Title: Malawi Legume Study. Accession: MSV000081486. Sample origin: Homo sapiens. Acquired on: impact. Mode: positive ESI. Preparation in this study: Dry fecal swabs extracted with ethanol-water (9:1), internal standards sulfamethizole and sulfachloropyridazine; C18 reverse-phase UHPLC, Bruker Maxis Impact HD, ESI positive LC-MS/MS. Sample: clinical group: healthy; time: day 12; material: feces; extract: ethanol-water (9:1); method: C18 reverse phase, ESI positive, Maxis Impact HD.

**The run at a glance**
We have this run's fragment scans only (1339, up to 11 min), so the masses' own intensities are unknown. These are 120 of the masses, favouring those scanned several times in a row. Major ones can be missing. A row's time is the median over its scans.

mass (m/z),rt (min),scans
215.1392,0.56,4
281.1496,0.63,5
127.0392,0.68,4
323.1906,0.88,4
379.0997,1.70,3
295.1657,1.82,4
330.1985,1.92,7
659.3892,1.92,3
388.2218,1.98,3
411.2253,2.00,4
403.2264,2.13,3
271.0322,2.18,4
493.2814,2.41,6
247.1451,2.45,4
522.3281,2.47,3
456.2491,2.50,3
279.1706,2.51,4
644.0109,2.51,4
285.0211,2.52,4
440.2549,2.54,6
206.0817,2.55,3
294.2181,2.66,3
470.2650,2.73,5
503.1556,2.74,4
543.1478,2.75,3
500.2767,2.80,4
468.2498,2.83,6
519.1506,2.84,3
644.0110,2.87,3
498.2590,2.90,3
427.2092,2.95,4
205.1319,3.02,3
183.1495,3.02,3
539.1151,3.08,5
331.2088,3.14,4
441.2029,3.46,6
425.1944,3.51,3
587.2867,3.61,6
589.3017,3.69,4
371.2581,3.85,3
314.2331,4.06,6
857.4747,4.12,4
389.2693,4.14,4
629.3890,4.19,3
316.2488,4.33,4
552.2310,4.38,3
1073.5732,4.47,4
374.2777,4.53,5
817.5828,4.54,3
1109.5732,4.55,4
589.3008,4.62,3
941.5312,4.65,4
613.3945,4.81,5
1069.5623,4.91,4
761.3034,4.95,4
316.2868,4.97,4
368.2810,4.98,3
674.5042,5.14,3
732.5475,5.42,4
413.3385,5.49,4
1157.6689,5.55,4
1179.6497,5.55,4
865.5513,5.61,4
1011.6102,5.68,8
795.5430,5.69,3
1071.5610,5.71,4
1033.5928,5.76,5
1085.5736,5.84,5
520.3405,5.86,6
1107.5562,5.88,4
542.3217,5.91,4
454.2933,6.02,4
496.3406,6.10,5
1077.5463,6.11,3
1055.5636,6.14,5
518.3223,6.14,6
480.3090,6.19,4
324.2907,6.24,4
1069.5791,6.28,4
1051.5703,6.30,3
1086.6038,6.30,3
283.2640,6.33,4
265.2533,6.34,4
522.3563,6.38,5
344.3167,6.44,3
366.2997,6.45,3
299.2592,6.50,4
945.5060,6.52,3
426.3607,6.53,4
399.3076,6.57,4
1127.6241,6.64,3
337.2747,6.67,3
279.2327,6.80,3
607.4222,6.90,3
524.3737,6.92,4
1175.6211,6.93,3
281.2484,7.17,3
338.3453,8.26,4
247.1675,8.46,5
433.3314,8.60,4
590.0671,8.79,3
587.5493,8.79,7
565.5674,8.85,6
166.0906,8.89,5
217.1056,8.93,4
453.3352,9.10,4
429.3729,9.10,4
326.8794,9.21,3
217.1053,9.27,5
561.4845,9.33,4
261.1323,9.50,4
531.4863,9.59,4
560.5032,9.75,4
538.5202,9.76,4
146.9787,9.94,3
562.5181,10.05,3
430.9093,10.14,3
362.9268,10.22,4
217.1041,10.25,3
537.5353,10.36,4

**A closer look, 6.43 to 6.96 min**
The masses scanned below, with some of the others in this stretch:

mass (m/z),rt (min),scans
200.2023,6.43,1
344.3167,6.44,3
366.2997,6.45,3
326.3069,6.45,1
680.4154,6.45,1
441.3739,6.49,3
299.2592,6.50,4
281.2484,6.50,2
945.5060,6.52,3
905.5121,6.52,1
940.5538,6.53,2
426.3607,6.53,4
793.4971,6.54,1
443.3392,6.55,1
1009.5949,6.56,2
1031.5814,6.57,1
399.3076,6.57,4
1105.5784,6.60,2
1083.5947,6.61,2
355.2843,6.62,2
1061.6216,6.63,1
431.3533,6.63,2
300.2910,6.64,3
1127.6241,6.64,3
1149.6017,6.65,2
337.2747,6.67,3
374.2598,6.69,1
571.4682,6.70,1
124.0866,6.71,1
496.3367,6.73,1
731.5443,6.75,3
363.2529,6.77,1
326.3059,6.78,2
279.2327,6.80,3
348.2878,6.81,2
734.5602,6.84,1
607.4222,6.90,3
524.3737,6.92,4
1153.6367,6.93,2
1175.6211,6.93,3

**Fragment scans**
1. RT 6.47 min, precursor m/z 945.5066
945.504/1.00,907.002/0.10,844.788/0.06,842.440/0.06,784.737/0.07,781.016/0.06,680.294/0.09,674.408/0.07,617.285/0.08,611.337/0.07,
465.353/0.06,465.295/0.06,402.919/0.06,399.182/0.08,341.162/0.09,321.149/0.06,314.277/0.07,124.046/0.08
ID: Best ion formula, uncertain: C45H78NaO19+. Another ion of the same compound would help confirm this. (p = 0.76).
Assigned peaks: 945.504 = C45H78NaO19+ (precursor); 680.294 = C30H48O17+•; 617.285 = C29H45O14+; 611.337 = C30H52NaO11+; 465.295 = C28H42NaO4+; 399.182 = C23H27O6+; 321.149 = C21H21O3+

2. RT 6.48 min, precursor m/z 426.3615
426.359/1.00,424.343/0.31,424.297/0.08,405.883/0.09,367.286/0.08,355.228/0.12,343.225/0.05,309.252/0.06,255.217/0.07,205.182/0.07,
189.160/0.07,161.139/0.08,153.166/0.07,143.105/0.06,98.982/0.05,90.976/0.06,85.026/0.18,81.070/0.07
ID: Best ion formula, uncertain: C25H48NO4+. A better scan would help confirm this.

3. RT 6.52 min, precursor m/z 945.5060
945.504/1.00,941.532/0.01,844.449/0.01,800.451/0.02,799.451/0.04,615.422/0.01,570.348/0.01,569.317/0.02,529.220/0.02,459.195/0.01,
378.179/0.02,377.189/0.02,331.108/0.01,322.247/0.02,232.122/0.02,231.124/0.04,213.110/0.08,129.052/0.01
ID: Best ion formula, uncertain: C45H78NaO19+. Another ion of the same compound would help confirm this. (p = 0.79).
Assigned peaks: 945.504 = C45H78NaO19+ (precursor); 570.348 = C32H51NaO7+•; 231.124 = C11H19O5+; 213.110 = C9H18NaO4+; 129.052 = C4H10NaO3+

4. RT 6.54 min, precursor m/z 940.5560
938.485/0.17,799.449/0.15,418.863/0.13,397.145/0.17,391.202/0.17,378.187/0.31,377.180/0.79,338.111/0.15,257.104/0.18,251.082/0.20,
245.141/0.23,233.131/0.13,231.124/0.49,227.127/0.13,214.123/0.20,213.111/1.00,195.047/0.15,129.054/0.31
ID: Best ion formula, uncertain: C45H82NO19+. A better scan would help confirm this. (p = 0.74).
Assigned peaks: 397.145 = C26H21O4+; 378.187 = C27H24NO+; 377.180 = C17H29O9+; 338.111 = C27H14+•; 245.141 = C15H19NO2+•; 231.124 = C11H19O5+; 227.127 = C12H19O4+; 214.123 = C14H16NO+; 213.111 = C11H17O4+; 129.054 = C6H9O3+

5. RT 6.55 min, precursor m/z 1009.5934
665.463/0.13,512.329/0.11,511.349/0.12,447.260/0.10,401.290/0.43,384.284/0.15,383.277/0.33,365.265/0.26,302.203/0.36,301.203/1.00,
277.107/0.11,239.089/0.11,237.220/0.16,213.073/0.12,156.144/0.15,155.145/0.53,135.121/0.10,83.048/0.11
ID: No formula scored well. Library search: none.

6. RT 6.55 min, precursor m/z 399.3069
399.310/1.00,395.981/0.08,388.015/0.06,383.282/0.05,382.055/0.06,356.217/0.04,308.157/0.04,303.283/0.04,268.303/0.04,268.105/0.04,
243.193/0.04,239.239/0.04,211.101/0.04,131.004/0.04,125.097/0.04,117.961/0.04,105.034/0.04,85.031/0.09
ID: Best ion formula, uncertain: C21H44NaO5+. Another ion of the same compound would help confirm this.

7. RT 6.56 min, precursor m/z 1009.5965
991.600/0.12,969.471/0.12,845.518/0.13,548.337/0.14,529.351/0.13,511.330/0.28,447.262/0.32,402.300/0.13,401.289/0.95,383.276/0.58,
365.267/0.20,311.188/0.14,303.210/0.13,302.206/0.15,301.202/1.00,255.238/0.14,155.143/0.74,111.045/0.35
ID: Fragments with one fitting formula: 111.045 C6H7O2+. No formula scored well. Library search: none.

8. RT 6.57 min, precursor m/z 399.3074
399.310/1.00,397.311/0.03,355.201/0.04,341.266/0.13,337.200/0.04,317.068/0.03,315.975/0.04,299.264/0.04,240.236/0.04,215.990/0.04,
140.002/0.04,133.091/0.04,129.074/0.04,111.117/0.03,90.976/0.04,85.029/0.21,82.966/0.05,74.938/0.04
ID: Best ion formula, uncertain: C21H44NaO5+. Another ion of the same compound would help confirm this.

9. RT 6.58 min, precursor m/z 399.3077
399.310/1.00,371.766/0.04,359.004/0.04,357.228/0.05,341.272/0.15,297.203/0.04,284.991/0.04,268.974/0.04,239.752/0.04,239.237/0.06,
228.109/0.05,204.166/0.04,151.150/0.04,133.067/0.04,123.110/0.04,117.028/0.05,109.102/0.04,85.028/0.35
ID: Best ion formula, uncertain: C21H44NaO5+. Another ion of the same compound would help confirm this.

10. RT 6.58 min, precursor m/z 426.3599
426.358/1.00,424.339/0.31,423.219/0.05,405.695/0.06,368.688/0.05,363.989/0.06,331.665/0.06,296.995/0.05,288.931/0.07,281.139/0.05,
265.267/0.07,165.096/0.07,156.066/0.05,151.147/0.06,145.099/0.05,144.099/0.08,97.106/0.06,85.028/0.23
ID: The ion is C25H48NO4+. A better scan would help confirm this.

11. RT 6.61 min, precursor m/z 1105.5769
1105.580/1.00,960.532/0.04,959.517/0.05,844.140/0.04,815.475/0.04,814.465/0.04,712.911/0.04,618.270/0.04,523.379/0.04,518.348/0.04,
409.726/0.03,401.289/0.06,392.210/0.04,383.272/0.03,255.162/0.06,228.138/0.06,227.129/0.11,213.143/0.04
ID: Precursor loses C6H10O4 to 959.517. No formula scored well. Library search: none.

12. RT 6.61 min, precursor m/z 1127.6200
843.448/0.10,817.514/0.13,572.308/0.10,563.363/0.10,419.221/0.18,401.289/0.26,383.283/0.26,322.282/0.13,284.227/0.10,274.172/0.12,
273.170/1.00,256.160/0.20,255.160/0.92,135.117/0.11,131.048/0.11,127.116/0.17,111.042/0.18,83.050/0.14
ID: Fragments with one fitting formula: 135.117 C10H15+, 83.050 C5H7O+. No formula scored well. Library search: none.

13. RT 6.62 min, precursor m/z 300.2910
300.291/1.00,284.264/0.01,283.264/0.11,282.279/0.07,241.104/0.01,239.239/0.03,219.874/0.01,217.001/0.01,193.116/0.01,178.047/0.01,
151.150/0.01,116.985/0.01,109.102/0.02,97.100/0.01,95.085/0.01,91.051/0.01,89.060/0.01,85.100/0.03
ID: Likely Palmitoylethanolamide, CCCCCCCCCCCCCCCC(=O)NCCO or a close isomer (C18H37NO2, [M+H]+). (p = 0.72).
Assigned peaks: 300.291 = C18H38NO2+ (precursor); 283.264 = C18H35O2+; 282.279 = C18H36NO+; 109.102 = C8H13+; 97.100 = C7H13+; 95.085 = C7H11+; 85.100 = C6H13+

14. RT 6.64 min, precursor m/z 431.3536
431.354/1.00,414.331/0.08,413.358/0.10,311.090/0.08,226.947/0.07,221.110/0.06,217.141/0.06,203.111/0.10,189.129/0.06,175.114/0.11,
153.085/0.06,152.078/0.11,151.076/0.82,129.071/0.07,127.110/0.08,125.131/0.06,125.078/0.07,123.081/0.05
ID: Best ion formula, uncertain: C28H47O3+. (p = 0.60).
Assigned peaks: 431.354 = C28H47O3+ (precursor); 189.129 = C13H17O+; 151.076 = C9H11O2+; 129.071 = C10H9+; 123.081 = C8H11O+

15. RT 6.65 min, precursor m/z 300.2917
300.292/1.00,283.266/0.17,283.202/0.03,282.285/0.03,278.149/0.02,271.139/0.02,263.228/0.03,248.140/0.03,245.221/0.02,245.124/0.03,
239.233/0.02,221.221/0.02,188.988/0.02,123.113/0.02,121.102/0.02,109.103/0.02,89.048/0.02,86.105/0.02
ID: The ion is C18H38NO2+.

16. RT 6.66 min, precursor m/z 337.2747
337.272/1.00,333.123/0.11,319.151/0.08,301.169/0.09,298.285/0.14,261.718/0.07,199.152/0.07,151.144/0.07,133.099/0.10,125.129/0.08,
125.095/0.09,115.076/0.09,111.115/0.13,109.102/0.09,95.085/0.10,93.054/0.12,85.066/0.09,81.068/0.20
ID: Best ion formula, uncertain: C21H37O3+.

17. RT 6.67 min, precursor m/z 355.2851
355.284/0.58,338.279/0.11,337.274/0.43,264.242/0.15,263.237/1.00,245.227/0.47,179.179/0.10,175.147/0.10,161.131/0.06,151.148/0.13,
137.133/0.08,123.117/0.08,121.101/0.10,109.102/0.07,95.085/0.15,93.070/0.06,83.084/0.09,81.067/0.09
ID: MG 18:2, C21H38O4, [M+H]+ (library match). Double-bond position and branching are not determined.
Assigned peaks: 355.284 = C21H39O4+ (precursor); 337.274 = C21H37O3+; 263.237 = C18H31O+; 245.227 = C18H29+; 179.179 = C13H23+; 175.147 = C13H19+; 151.148 = C11H19+; 137.133 = C10H17+; 123.117 = C9H15+; 121.101 = C9H13+; 109.102 = C8H13+; 95.085 = C7H11+; 93.070 = C7H9+

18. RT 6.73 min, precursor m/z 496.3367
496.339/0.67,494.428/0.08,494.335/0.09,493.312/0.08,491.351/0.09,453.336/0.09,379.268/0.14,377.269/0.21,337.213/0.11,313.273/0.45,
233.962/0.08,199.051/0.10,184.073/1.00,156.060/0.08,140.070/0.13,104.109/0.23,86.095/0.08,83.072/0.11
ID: The ion is C24H51NO7P+. A better scan would help confirm this. (p = 0.92).
Assigned peaks: 496.339 = C24H51NO7P+ (precursor); 453.336 = C23H50O6P+; 377.269 = C23H37O4+; 337.213 = C16H34O5P+; 313.273 = C19H37O3+; 199.051 = C9H12O3P+; 184.073 = C5H15NO4P+; 140.070 = C7H10NO2+; 86.095 = C5H12N+

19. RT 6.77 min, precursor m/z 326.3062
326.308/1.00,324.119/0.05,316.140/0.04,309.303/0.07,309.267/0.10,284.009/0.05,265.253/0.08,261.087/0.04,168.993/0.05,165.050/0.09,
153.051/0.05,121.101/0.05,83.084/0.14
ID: Best ion formula, uncertain: C20H40NO2+.

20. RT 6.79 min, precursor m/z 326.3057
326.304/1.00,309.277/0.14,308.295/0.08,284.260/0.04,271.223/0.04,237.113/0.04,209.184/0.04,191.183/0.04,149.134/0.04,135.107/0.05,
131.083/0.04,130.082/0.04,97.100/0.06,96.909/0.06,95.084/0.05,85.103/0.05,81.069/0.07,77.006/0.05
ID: A weak lead: NAE 18:1, C20H39NO2, [M+H]+.

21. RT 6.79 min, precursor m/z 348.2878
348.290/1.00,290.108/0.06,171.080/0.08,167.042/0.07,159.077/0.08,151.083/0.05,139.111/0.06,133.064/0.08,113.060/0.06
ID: Elutes with scan 20, and together they fit one molecule, C20H39NO2, as [M+H]+ there and [M+Na]+ here. Going by this scan only: Best ion formula, uncertain: C22H38NO2+. A better scan would help confirm this. (p = 0.64).
Assigned peaks: 348.290 = C22H38NO2+ (precursor); 171.080 = C12H11O+; 139.111 = C9H15O+; 133.064 = C9H9O+; 113.060 = C6H9O2+

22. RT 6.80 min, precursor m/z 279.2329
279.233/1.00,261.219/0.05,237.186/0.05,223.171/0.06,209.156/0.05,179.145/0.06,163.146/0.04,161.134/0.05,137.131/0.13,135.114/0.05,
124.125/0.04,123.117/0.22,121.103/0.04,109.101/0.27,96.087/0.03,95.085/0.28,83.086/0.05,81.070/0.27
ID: Likely the lipid FA 18:3 (C18H30O2, [M+H]+). (p = 0.79).
Assigned peaks: 279.233 = C18H31O2+ (precursor); 237.186 = C15H25O2+; 223.171 = C14H23O2+; 123.117 = C9H15+; 109.101 = C8H13+; 95.085 = C7H11+; 83.086 = C6H11+; 81.070 = C6H9+

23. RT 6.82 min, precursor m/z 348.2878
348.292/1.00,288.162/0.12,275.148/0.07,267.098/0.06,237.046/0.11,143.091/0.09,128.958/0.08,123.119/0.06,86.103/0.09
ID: Comes out with scan 20, and the two masses fit one molecule, C20H39NO2, as [M+H]+ there and [M+Na]+ here. From this scan alone: Best ion formula, uncertain: C22H38NO2+. A better scan would help confirm this.

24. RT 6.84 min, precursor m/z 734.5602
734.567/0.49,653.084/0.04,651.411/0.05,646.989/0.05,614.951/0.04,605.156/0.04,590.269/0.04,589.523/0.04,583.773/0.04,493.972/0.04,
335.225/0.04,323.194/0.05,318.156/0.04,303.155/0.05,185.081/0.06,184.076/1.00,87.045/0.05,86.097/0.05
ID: Fragments with one fitting formula: 87.045 C4H7O2+. Formula candidates: C43H76NO8+, score 0.12. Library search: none.

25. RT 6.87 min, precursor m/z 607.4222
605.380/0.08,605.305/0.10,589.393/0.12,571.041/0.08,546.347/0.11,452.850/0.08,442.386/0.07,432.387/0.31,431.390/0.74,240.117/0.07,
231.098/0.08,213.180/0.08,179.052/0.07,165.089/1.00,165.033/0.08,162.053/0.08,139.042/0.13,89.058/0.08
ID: Best ion formula, uncertain: C35H59O8+. A better scan would help confirm this. Much of the strong signal is not assigned to this ion.

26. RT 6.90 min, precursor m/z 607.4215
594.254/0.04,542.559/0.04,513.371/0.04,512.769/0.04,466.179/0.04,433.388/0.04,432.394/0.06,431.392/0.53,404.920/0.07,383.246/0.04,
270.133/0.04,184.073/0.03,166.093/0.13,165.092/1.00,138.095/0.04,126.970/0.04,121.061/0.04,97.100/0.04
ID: Best ion formula, uncertain: C35H59O8+. A better scan would help confirm this. (p = 0.90).
Assigned peaks: 165.092 = C10H13O2+; 97.100 = C7H13+

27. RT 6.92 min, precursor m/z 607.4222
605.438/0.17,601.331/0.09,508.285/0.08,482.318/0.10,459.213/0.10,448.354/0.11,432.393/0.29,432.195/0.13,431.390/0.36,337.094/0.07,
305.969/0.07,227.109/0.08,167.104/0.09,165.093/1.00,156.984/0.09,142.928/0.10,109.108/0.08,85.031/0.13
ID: The ion is C35H59O8+. Much of the strong signal is not assigned to this ion.

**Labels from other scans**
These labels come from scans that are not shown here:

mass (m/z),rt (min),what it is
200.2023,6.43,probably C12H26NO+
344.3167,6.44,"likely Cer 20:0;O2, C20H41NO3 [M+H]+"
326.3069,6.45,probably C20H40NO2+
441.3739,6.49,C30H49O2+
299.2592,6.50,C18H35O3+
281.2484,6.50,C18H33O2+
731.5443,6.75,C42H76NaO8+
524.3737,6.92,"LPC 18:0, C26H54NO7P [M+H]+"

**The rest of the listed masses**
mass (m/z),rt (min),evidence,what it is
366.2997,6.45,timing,probably [M+Na]+ of the molecule that gives 344.3167 (likely Cer 20:0;O2)
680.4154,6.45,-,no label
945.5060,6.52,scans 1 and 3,tentatively C45H78NaO19+
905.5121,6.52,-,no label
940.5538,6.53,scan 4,tentatively C45H82NO19+
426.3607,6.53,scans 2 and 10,tentatively C25H48NO4+
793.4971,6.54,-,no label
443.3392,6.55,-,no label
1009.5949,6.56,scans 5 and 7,no label
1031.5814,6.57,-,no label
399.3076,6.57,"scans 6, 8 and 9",tentatively C21H44NaO5+
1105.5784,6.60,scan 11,no label
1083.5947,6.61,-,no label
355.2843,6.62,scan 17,"putatively MG 18:2, C21H38O4 [M+H]+"
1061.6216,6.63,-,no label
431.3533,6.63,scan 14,tentatively C28H47O3+
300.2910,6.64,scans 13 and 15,"likely Palmitoylethanolamide or an isomer, C18H37NO2 [M+H]+"
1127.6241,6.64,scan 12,no label
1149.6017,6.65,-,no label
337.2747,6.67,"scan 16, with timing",probably [M+H-H2O]+ of the molecule that gives 355.2843 (putatively MG 18:2)
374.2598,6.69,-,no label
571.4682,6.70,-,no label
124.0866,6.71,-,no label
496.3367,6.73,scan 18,probably C24H51NO7P+
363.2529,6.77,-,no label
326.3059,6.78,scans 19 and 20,"tentatively NAE 18:1, C20H39NO2 [M+H]+"
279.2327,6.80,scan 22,"likely FA 18:3, C18H30O2 [M+H]+"
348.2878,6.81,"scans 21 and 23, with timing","tentatively C22H38NO2+, though it may just be [M+Na]+ of the molecule that gives 326.3059 (tentatively NAE 18:1)"
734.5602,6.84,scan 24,no label
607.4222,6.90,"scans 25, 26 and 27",tentatively C35H59O8+ (the spectrum may be mixed)
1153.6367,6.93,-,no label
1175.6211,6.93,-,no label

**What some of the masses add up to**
- At 6.44 min, 2 masses probably come from one molecule, likely Cer 20:0;O2 (C20H41NO3): 344.3167 [M+H]+ and 366.2997 [M+Na]+.
- At 6.62 min, 2 masses probably come from one molecule, putatively MG 18:2 (C21H38O4): 355.2843 [M+H]+ and 337.2747 [M+H-H2O]+.